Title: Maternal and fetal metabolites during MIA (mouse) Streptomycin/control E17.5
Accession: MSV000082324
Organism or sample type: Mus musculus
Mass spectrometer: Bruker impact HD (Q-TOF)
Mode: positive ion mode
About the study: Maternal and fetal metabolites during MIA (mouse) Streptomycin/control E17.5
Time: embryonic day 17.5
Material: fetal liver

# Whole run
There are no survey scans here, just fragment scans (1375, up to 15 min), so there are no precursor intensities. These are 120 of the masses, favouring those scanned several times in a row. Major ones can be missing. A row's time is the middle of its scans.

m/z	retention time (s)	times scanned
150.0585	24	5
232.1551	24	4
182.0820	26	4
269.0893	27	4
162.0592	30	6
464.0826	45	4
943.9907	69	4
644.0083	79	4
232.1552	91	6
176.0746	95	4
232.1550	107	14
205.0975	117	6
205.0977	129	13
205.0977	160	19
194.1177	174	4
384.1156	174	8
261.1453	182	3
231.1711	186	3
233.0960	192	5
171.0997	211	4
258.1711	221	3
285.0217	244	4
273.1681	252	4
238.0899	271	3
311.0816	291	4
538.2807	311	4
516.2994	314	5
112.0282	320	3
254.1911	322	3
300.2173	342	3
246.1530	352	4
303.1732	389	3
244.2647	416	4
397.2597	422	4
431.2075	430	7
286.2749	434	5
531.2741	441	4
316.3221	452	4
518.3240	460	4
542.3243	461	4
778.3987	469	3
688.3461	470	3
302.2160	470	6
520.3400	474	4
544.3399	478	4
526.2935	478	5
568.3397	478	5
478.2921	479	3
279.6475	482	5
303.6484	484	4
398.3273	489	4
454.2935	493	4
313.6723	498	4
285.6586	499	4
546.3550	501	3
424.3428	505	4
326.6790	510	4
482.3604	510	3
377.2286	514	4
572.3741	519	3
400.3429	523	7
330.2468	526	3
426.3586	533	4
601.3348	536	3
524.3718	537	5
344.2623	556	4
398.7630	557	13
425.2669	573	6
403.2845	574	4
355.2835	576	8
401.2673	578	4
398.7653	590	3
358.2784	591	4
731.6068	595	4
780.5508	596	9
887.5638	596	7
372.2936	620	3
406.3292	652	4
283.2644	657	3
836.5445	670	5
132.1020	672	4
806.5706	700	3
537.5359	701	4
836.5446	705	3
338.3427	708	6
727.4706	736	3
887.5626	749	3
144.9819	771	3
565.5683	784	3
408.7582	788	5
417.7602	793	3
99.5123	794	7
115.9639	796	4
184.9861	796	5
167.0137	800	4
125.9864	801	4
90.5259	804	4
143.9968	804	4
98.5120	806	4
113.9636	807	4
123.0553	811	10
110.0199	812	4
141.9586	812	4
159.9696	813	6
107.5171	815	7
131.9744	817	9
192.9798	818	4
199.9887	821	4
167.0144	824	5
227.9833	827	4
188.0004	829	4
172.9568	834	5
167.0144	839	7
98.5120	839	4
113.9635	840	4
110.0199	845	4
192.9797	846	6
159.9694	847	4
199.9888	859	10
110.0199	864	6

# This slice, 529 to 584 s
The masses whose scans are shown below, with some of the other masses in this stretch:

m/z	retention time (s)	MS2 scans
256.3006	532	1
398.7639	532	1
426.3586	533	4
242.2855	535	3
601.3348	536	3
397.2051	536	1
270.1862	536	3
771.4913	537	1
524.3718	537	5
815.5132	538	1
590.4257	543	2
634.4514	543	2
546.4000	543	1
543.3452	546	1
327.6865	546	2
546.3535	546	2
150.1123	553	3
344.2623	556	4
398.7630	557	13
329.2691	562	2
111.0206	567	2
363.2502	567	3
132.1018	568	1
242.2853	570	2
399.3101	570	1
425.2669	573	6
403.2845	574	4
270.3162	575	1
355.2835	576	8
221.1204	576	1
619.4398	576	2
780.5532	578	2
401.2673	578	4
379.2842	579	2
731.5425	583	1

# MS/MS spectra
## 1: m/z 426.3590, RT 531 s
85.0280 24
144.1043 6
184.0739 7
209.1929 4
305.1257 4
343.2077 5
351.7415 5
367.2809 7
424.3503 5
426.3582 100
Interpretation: Best ion formula, uncertain: C25H48NO4+.

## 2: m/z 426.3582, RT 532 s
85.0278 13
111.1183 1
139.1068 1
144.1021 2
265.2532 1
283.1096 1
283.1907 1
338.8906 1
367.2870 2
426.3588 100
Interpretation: Lipid: CAR 18:1 (C25H47NO4, [M+H]+). Double-bond position and branching are not determined.
Assigned peaks: 85.0278 C4H5O2+ | 144.1021 C7H14NO2+ | 265.2532 C18H33O+ | 283.1907 C16H27O4+ | 367.2870 C22H39O4+ | 426.3588 precursor

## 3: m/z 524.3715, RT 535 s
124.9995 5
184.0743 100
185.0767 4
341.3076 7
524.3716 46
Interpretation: Ion formula C26H55NO7P+; adduct and structure open. Class: Glycerophospholipids.
Assigned peaks: 124.9995 C2H6O4P+ | 524.3716 precursor

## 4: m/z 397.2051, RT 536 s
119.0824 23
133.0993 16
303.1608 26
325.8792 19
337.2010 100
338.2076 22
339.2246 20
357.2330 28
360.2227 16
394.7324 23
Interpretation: Best ion formula, uncertain: C24H29O5+. A better scan would help confirm this. Some main peaks are unassigned, so the spectrum may be mixed.

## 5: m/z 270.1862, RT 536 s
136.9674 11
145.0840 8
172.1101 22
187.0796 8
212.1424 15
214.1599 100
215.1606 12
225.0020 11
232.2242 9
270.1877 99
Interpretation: Best ion formula, uncertain: C18H24NO+.
Assigned peaks: 212.1424 C15H18N+ | 214.1599 C15H20N+ | 270.1877 precursor

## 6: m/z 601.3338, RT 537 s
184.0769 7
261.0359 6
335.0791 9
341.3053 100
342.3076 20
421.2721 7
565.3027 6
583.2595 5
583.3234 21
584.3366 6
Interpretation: A weak lead: LPI 18:0, C27H53O12P, [M+H]+.
Assigned peaks: 261.0359 C6H14O9P+ | 341.3053 C21H41O3+ | 421.2721 C21H42O6P+ | 583.3234 C27H52O11P+

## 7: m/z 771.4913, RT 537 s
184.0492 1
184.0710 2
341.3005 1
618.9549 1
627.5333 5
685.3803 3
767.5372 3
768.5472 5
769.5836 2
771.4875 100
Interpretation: Best ion formula, uncertain: C40H72N2O10P+.

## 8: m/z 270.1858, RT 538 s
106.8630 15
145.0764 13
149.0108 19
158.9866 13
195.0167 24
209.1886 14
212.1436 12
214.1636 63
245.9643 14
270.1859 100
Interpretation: Best ion formula, uncertain: C18H24NO+. Some main peaks are unassigned, so the spectrum may be mixed.

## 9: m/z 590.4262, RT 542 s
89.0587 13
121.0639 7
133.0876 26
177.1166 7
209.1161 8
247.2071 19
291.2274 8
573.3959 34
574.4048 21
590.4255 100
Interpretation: Best ion formula, uncertain: C31H60NO9+.
Assigned peaks: 121.0639 C8H9O+ | 209.1161 C12H17O3+ | 247.2071 C17H27O+ | 573.3959 C31H57O9+ | 590.4255 precursor

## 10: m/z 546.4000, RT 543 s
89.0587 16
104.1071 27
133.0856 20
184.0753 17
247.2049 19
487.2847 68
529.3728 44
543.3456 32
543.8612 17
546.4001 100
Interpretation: Ion formula C29H56NO8+; adduct and structure open. A better scan would help confirm this.

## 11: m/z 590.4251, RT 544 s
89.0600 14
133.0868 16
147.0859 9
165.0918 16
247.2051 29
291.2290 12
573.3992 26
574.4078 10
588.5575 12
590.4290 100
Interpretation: Best ion formula, uncertain: C31H60NO9+.

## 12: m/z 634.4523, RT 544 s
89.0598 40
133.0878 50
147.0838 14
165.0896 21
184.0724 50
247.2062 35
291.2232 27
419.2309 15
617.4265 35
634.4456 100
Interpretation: Neutral losses: NH3 to 617.4265. Small ions: 89.0598 C4H9O2+. Often a marker: 89.0598 (polyethylene glycol unit); isomers are possible.

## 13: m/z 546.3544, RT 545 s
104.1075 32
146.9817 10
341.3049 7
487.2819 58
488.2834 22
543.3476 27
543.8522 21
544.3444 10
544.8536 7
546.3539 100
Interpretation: Probably LPC 18:0, C26H54NO7P, as [M+Na]+.
Assigned peaks: 104.1075 C5H14NO+ | 146.9817 C2H5NaO4P+ | 341.3049 C21H41O3+ | 487.2819 C23H45NaO7P+ | 546.3539 precursor

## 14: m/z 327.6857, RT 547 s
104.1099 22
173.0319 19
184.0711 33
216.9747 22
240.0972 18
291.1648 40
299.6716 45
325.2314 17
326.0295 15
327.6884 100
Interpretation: No annotation.

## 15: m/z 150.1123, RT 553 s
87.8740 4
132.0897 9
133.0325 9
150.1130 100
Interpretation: Best ion formula, uncertain: C6H16NO3+.

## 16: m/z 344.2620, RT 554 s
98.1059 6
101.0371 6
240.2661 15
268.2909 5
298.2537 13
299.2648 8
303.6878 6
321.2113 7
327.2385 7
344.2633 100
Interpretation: Best ion formula, uncertain: C19H38NO2S+.

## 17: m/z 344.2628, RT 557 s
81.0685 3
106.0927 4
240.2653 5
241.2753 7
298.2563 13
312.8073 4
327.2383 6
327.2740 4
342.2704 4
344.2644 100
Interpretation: Neutral losses: CH2O2 to 298.2563.

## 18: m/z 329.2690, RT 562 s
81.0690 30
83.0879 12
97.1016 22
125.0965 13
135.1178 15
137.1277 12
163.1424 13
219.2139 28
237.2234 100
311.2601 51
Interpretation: Ion formula C19H37O4+; adduct and structure open.

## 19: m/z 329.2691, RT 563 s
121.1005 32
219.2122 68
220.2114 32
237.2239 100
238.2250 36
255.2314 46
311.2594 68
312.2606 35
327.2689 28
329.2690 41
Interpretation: Ion formula C19H37O4+; adduct and structure open. Some main peaks are unassigned, so the spectrum may be mixed.

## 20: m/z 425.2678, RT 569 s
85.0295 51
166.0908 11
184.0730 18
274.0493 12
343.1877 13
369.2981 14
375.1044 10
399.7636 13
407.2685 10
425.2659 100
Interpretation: Small ions: 85.0295 C4H5O2+.

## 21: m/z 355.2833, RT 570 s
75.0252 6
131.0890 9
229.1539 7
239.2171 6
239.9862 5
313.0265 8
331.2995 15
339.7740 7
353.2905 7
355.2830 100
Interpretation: Ion formula C21H39O4+; adduct and structure open. A better scan would help confirm this.

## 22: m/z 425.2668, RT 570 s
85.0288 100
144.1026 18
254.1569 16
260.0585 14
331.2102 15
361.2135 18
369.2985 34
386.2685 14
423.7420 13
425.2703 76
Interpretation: Small ions: 144.1026 C7H14NO2+, 85.0288 C4H5O2+.

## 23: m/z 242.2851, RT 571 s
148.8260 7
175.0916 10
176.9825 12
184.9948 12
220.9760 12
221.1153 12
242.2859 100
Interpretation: Best ion formula, uncertain: C16H36N+.

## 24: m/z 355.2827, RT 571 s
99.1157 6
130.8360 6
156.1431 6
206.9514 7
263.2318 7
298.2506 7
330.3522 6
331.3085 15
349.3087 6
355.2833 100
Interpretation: Ion formula C21H39O4+; adduct and structure open. A better scan would help confirm this.

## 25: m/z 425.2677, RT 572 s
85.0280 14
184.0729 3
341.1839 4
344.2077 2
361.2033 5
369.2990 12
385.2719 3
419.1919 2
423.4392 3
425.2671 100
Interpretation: Best ion formula, uncertain: C20H42O7P+. A better scan would help confirm this.

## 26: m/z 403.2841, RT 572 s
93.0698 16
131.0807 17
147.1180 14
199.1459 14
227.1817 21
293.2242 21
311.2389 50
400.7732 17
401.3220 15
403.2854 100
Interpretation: Best ion formula, uncertain: C25H39O4+.

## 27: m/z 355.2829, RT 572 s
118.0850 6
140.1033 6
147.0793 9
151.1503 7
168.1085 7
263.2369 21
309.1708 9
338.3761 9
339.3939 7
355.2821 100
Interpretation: Ion formula C21H39O4+; adduct and structure open. A better scan would help confirm this.

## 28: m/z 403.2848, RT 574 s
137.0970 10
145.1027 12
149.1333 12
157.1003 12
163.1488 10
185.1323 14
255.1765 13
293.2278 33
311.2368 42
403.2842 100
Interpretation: Best ion formula, uncertain: C25H39O4+.
Assigned peaks: 137.0970 C9H13O+ | 149.1333 C11H17+ | 157.1003 C12H13+ | 163.1488 C12H19+ | 185.1323 C14H17+ | 293.2278 C22H29+ | 311.2368 C22H31O+ | 403.2842 precursor

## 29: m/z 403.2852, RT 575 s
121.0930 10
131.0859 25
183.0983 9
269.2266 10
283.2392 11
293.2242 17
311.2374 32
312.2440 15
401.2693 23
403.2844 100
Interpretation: Best ion formula, uncertain: C25H39O4+.

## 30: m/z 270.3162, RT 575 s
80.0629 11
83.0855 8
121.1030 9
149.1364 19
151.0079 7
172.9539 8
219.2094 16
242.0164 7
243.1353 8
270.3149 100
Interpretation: Unknown.

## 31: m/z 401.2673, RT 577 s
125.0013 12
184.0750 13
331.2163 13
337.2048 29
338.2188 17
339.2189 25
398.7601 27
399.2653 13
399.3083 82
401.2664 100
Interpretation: Best ion formula, uncertain: C23H38NaO4+. This ion alone may not settle the call. Some main peaks are unassigned, so the spectrum may be mixed.

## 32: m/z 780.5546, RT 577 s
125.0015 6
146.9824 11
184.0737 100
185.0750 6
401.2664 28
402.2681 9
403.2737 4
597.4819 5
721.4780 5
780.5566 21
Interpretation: Likely formula C44H78NO8P ([M+H]+, ion C44H79NO8P+).
Assigned peaks: 184.0737 C5H15NO4P+ | 721.4780 C41H70O8P+ | 780.5566 precursor

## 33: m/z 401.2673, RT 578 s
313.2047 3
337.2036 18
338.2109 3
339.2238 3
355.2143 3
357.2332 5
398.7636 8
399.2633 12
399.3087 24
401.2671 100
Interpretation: Ion formula C23H38NaO4+; adduct and structure open. This ion alone may not settle the call.

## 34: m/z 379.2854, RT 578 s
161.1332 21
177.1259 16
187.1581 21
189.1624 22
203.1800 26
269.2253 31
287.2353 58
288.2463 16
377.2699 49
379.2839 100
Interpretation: Ion formula C23H39O4+; adduct and structure open.

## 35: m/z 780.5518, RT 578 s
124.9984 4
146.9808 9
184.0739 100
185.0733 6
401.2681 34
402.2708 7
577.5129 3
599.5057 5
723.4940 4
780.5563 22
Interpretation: Likely formula C44H78NO8P ([M+H]+, ion C44H79NO8P+).
Assigned peaks: 184.0739 C5H15NO4P+ | 599.5057 C39H67O4+ | 723.4940 C41H72O8P+ | 780.5563 precursor

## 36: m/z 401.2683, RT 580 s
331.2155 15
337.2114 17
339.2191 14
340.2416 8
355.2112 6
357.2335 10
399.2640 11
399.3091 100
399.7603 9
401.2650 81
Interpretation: Ion formula C23H38NaO4+; adduct and structure open. This ion alone may not settle the call. Some main peaks are unassigned, so the spectrum may be mixed.

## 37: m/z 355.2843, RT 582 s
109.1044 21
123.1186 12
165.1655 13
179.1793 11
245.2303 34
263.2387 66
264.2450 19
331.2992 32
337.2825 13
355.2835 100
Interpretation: Probably MG 18:2, C21H38O4, as [M+H]+.

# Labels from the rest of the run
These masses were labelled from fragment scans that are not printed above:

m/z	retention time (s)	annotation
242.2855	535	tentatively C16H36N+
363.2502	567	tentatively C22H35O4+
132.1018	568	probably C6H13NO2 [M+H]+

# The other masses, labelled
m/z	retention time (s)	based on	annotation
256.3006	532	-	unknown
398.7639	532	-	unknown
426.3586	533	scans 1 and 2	CAR 18:1, C25H47NO4 [M+H]+
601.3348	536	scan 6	tentatively LPI 18:0, C27H53O12P [M+H]+
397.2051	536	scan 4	tentatively C24H29O5+ (the spectrum may be mixed)
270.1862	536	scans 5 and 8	tentatively C18H24NO+
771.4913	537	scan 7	tentatively C40H72N2O10P+
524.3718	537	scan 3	C26H55NO7P+
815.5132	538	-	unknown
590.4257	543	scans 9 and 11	tentatively C31H60NO9+
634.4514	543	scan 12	unknown
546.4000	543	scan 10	probably C29H56NO8+
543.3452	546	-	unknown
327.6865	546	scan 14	unknown
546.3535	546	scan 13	likely LPC 18:0, C26H54NO7P [M+Na]+
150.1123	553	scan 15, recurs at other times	tentatively C6H16NO3+ (perhaps background, or a peak's tail)
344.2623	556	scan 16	tentatively C19H38NO2S+
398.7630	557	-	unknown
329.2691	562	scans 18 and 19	probably C19H37O4+
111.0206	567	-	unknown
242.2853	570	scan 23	tentatively C16H36N+
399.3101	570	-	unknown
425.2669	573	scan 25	tentatively C20H42O7P+
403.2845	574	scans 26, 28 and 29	tentatively C25H39O4+
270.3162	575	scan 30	unknown
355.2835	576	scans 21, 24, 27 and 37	likely MG 18:2, C21H38O4 [M+H]+
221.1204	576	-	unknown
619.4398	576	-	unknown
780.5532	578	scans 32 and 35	probably C44H78NO8P [M+H]+
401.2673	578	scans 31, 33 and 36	tentatively C23H38NaO4+ (the spectrum may be mixed)
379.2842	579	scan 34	probably C23H39O4+
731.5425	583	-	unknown